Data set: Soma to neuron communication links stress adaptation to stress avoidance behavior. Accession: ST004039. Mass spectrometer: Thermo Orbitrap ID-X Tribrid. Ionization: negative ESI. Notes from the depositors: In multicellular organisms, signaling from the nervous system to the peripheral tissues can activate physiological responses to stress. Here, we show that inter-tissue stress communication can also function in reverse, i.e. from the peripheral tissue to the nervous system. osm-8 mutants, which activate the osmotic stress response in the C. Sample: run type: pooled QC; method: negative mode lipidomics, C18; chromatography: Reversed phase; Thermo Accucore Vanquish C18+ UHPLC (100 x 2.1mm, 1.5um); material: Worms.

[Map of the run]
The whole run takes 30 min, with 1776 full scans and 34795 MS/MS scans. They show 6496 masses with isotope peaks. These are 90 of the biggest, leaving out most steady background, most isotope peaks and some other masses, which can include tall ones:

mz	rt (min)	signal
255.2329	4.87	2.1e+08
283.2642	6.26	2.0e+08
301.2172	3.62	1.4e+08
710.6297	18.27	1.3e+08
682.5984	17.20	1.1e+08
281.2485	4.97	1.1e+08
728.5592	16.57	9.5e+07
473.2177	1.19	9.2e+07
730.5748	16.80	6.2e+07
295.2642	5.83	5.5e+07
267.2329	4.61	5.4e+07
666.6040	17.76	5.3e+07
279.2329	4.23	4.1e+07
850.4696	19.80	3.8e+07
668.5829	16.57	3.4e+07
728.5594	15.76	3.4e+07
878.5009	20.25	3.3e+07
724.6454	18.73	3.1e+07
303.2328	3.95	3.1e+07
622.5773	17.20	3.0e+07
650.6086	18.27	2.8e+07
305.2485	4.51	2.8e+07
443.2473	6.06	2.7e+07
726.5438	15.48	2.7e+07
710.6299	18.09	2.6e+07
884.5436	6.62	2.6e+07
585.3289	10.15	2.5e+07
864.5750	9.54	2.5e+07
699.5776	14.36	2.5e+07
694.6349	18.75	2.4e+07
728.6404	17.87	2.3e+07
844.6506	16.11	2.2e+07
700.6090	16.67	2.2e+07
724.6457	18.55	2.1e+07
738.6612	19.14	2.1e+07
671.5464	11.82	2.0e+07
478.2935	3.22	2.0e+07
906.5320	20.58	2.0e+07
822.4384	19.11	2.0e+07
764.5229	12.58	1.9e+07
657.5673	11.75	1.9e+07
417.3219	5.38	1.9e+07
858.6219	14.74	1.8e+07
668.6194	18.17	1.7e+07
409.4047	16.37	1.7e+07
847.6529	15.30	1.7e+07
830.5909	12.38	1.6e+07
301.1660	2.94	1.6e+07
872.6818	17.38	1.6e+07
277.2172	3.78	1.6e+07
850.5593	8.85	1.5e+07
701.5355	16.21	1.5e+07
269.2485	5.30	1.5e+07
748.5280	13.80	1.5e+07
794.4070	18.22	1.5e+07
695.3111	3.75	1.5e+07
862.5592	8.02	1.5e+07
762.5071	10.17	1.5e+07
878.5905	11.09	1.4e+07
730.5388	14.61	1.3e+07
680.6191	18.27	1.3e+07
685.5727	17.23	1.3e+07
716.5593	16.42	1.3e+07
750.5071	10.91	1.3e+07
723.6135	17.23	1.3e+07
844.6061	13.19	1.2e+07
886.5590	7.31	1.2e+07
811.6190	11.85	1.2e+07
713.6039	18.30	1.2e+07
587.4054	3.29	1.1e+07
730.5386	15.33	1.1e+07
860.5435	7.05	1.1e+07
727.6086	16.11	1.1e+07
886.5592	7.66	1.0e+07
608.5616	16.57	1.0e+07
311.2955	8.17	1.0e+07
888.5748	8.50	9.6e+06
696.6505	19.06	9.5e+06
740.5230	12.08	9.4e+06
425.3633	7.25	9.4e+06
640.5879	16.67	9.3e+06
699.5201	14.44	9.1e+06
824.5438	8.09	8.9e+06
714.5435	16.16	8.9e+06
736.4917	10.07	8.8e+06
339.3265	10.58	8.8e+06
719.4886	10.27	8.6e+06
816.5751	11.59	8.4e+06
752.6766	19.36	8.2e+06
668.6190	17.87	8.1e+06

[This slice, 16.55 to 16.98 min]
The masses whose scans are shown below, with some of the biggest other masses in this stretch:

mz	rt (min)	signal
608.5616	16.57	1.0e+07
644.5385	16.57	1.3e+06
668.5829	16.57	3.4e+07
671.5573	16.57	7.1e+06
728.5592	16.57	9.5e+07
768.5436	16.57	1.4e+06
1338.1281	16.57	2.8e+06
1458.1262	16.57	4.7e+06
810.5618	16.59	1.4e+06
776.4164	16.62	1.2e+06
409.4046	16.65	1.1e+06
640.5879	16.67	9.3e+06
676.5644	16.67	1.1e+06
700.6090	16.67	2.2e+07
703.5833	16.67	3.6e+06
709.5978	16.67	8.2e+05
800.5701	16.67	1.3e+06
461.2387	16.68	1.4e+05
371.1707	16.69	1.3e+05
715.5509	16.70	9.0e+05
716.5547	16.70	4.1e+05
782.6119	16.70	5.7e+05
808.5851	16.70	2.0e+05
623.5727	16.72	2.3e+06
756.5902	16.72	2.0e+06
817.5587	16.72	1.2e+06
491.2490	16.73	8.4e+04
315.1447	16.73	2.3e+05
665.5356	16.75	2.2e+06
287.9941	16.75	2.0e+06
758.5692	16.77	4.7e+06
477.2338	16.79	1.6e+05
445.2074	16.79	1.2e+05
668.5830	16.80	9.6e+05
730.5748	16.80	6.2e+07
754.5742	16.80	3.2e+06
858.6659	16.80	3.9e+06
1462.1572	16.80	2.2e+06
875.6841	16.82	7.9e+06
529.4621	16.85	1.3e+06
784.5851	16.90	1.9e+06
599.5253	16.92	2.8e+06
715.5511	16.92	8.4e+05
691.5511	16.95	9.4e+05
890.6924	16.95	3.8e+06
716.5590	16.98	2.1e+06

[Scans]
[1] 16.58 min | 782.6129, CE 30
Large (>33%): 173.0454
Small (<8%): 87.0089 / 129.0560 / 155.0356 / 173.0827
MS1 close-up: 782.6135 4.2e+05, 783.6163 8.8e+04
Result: No confident formula. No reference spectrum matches.

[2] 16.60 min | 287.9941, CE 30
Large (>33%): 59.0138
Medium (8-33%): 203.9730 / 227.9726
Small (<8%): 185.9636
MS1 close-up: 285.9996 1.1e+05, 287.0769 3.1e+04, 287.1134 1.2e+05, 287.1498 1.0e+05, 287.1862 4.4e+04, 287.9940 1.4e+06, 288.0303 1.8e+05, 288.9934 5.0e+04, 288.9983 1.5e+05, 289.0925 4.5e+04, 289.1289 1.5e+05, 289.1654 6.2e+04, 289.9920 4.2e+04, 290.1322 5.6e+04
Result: Mass differences fit C2H4O2 to 227.9726. No confident formula. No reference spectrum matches.

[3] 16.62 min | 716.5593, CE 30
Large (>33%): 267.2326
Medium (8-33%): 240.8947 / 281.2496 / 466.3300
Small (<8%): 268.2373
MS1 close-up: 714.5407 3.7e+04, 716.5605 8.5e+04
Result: C40H79NO7P-; most likely C40H80NO7P as [M-H]-. No structure assigned. Class: Glycerophospholipids.
Annotated peaks:
- 267.2326 C17H31O2-
- 281.2496 C18H33O2-
- 466.3300 C23H49NO6P-

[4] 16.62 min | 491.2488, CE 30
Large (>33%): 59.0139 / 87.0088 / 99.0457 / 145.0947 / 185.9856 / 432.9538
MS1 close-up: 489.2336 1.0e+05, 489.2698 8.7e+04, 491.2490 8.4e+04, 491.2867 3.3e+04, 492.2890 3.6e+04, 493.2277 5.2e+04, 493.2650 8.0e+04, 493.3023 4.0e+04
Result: Ion formula probably C23H39O11-. Another ion of the same compound would help confirm this.
Annotated peaks:
- 59.0139 C2H3O2-
- 87.0088 C3H3O3-
- 99.0457 C5H7O2-

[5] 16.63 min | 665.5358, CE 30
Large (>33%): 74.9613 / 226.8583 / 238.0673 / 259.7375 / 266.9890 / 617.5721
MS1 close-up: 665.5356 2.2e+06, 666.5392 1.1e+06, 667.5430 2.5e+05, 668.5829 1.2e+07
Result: Reads as inorganic or metal-containing ion. A better scan would help confirm this.

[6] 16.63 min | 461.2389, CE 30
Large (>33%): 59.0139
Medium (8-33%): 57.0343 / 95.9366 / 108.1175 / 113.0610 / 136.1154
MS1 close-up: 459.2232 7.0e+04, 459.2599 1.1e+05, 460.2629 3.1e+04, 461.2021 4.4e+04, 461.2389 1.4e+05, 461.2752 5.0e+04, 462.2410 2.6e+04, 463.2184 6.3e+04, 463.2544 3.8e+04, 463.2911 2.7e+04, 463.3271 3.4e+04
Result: The ion is C22H37O10-. A better scan would help confirm this.
Annotated peaks:
- 57.0343 C3H5O-
- 59.0139 C2H3O2-
- 113.0610 C6H9O2-

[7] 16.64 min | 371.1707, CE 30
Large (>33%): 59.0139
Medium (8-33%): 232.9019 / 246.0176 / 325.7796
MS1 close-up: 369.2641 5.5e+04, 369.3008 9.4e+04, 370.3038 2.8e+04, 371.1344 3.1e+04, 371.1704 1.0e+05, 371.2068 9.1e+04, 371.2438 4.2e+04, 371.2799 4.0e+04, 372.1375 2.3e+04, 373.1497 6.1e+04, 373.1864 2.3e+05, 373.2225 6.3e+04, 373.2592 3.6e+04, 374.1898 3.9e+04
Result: Ion formula probably C18H27O8-. The spectrum may be mixed.
Annotated peaks:
- 59.0139 C2H3O2-

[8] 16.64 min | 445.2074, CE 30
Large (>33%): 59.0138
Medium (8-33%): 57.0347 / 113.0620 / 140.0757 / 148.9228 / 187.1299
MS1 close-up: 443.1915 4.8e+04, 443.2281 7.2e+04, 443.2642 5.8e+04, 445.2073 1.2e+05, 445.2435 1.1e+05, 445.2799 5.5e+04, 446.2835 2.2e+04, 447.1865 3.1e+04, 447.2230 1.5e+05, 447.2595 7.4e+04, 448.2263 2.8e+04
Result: Ion formula probably C21H33O10-. A better scan would help confirm this. The spectrum may be mixed.
Annotated peaks:
- 57.0347 C3H5O-
- 59.0138 C2H3O2-

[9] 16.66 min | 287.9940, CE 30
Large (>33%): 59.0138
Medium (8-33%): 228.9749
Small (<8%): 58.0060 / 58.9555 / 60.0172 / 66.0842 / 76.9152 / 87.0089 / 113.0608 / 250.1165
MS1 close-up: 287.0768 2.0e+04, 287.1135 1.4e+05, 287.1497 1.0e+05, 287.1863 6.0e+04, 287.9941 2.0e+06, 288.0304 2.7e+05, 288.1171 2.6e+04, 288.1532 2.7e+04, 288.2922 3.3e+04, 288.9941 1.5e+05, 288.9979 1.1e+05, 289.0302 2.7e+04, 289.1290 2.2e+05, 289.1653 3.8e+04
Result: Candidate ion formulas, none certain: C8H8N3O5P2-, score 0.14; C6H11NO8PS-, score 0.09. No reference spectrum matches.

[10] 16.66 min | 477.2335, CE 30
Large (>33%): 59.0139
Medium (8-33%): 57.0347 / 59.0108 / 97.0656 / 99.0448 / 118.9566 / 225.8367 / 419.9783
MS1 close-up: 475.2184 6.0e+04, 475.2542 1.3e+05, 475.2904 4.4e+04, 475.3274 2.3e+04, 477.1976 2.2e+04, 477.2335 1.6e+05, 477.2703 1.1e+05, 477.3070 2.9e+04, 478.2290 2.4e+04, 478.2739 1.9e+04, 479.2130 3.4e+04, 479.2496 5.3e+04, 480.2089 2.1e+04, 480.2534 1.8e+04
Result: The ion is C22H37O11-. A better scan would help confirm this. The spectrum may be mixed.
Annotated peaks:
- 57.0347 C3H5O-
- 59.0139 C2H3O2-
- 97.0656 C6H9O-
- 99.0448 C5H7O2-

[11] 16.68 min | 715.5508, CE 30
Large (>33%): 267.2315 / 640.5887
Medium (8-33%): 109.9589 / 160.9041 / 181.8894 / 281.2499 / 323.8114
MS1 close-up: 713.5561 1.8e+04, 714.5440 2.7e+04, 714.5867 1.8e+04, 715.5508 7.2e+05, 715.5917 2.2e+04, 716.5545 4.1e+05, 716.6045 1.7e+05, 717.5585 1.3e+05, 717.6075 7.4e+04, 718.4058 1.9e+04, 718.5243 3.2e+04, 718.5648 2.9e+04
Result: Ion formula probably C44H75O7-. A better scan would help confirm this. Much of the strong signal is not assigned to this ion.

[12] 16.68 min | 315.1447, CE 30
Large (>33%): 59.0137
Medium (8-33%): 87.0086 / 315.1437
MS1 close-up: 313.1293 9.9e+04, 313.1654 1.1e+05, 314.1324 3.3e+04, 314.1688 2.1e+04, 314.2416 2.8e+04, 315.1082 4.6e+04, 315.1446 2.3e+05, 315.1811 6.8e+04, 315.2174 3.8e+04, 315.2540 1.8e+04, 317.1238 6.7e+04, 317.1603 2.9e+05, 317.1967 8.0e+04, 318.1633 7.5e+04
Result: Ion formula probably C15H23O7-.
Annotated peaks:
- 59.0137 C2H3O2-
- 87.0086 C3H3O3-
- 315.1437 C15H23O7- (precursor)

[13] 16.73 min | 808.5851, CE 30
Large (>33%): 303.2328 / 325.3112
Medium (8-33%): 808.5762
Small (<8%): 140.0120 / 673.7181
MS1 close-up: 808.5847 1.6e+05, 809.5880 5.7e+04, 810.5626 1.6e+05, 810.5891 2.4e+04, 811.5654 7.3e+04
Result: C46H83NO8P-; most likely C46H84NO8P as [M-H]-. No structure assigned. Class: Glycerophospholipids.
Annotated peaks:
- 140.0120 C2H7NO4P-
- 303.2328 C20H31O2-
- 325.3112 C21H41O2-

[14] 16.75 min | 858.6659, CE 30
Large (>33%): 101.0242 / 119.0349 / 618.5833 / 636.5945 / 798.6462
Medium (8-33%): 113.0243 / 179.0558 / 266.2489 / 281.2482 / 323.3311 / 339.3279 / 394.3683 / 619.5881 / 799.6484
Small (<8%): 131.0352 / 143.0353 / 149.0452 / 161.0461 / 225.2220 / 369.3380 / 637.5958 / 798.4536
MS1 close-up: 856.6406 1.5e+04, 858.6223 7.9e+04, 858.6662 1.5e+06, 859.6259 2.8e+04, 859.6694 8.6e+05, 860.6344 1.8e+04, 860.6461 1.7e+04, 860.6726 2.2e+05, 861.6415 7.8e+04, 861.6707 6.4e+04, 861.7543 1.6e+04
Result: C48H92NO11-; most likely C46H89NO9 as [M+CH3COO]-. No structure assigned. Class: Fatty Acyls.
Annotated peaks:
- 101.0242 C4H5O3-
- 113.0243 C5H5O3-
- 119.0349 C4H7O4-
- 131.0352 C5H7O4-
- 143.0353 C6H7O4-
- 161.0461 C6H9O5-
- 179.0558 C6H11O6-
- 266.2489 C17H32NO-
- 281.2482 C18H33O2-
- 323.3311 C22H43O-
- 339.3279 C22H43O2-
- 369.3380 C23H45O3-
- 394.3683 C25H48NO2-
- 618.5833 C40H76NO3-
- 636.5945 C40H78NO4-
- 798.6462 C46H88NO9-

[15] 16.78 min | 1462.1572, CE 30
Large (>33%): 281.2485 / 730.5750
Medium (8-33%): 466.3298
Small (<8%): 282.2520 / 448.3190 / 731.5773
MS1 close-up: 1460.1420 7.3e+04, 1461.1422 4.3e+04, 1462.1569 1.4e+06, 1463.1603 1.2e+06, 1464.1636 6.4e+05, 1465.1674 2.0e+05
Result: The ion is C82H163N2O14P2-. Class: Glycerophospholipids. Another ion of the same compound would help confirm this.
Annotated peaks:
- 281.2485 C18H33O2-
- 466.3298 C23H49NO6P-

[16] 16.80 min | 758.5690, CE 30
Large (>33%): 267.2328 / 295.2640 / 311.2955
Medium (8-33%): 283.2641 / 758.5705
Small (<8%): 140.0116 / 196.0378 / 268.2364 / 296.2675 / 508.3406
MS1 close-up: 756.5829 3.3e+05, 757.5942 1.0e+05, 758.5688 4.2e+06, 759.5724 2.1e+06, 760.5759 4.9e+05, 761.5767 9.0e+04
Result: phosphatidylethanolamine; PE 37:1; C42H82NO8P; [M-H]-.
Annotated peaks:
- 140.0116 C2H7NO4P-
- 267.2328 C17H31O2-
- 283.2641 C18H35O2-
- 295.2640 C19H35O2-
- 311.2955 C20H39O2-
- 508.3406 C25H51NO7P-
- 758.5705 C42H81NO8P- (precursor)

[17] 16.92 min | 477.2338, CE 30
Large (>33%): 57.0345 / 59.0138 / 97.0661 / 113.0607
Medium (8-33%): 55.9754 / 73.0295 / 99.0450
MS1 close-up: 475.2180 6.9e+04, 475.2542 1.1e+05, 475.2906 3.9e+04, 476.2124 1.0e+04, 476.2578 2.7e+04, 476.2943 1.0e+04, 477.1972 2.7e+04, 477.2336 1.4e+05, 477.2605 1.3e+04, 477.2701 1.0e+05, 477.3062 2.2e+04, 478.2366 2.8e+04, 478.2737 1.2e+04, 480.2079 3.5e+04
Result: Ion formula probably C22H37O11-. The spectrum may be mixed.
Annotated peaks:
- 57.0345 C3H5O-
- 59.0138 C2H3O2-
- 73.0295 C3H5O2-
- 97.0661 C6H9O-
- 99.0450 C5H7O2-
- 113.0607 C6H9O2-

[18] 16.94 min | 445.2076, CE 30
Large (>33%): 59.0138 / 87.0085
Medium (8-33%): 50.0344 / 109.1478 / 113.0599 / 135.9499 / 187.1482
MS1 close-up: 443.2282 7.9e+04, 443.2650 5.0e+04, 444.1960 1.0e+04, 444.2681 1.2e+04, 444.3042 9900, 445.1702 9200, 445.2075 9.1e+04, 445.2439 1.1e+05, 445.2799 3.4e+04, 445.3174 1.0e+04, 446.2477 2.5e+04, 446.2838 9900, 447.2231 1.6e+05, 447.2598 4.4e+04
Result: Ion formula probably C21H33O10-. Another ion of the same compound would help confirm this. The spectrum may be mixed.
Annotated peaks:
- 59.0138 C2H3O2-
- 87.0085 C3H3O3-
- 113.0599 C6H9O2-
- 187.1482 C14H19-

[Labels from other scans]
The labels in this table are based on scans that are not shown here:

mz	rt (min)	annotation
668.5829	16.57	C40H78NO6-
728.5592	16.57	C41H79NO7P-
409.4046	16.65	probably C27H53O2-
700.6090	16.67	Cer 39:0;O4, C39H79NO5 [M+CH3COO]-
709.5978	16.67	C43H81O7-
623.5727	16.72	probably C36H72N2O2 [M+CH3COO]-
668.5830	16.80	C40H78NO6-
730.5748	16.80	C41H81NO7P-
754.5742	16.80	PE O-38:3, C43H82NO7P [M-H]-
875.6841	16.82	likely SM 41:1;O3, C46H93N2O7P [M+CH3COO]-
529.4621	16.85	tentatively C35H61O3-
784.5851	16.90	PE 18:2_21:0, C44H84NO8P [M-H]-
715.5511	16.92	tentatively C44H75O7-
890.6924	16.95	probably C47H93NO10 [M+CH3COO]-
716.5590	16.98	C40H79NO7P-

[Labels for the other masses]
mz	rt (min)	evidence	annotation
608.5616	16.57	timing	probably [M-H]- of the molecule that gives 668.5829 (C38H75NO4)
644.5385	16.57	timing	probably [M+Cl]- of the molecule that gives 668.5829 (C38H75NO4)
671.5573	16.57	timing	probably [M+NO3]- of the molecule that gives 668.5829 (C38H75NO4)
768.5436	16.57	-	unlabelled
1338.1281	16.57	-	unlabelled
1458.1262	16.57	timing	probably [2M-H]- of the molecule that gives 728.5592 (C41H80NO7P)
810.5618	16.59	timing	probably [M-H+CH3COONa]- of the molecule that gives 728.5592 (C41H80NO7P)
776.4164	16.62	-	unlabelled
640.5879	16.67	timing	probably [M-H]- of the molecule that gives 700.6090 (Cer 39:0;O4)
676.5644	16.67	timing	probably [M+Cl]- of the molecule that gives 700.6090 (Cer 39:0;O4)
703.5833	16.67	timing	probably [M+NO3]- of the molecule that gives 700.6090 (Cer 39:0;O4)
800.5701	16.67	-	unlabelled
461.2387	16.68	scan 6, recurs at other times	probably C22H37O10- (perhaps background, or a peak's tail)
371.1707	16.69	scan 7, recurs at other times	tentatively C18H27O8- (the spectrum may be mixed) (perhaps background, or a peak's tail)
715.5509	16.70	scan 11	tentatively C44H75O7- (the spectrum may be mixed)
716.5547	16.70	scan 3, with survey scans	probably an isotope peak of 715.5509, and not the ion that its scan alone suggests
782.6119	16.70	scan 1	unlabelled
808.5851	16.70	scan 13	probably C46H84NO8P [M-H]-
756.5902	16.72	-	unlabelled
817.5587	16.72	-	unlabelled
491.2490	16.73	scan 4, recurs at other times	tentatively C23H39O11- (perhaps background, or a peak's tail)
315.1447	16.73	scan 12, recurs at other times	tentatively C15H23O7- (perhaps background, or a peak's tail)
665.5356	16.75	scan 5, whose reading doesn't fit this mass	unlabelled
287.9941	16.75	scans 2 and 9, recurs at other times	unlabelled (perhaps background, or a peak's tail)
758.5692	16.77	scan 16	PE 37:1, C42H82NO8P [M-H]-
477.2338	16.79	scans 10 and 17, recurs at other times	probably C22H37O11- (the spectrum may be mixed) (perhaps background, or a peak's tail)
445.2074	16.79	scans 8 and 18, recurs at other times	tentatively C21H33O10- (the spectrum may be mixed) (perhaps background, or a peak's tail)
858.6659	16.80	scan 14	probably C46H89NO9 [M+CH3COO]-
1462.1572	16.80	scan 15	probably C82H163N2O14P2-
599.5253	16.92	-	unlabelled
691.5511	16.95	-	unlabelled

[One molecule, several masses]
- At 16.57 min, 3 masses probably come from one molecule, C41H80NO7P: 728.5592 [M-H]-, 810.5618 [M-H+CH3COONa]- and 1458.1262 [2M-H]-.
- At 16.57 min, 4 masses probably come from one molecule, C38H75NO4: 668.5829 [M+CH3COO]-, 608.5616 [M-H]-, 644.5385 [M+Cl]- and 671.5573 [M+NO3]-.
- At 16.67 min, 4 masses probably come from one molecule, Cer 39:0;O4 (C39H79NO5): 700.6090 [M+CH3COO]-, 640.5879 [M-H]-, 676.5644 [M+Cl]- and 703.5833 [M+NO3]-.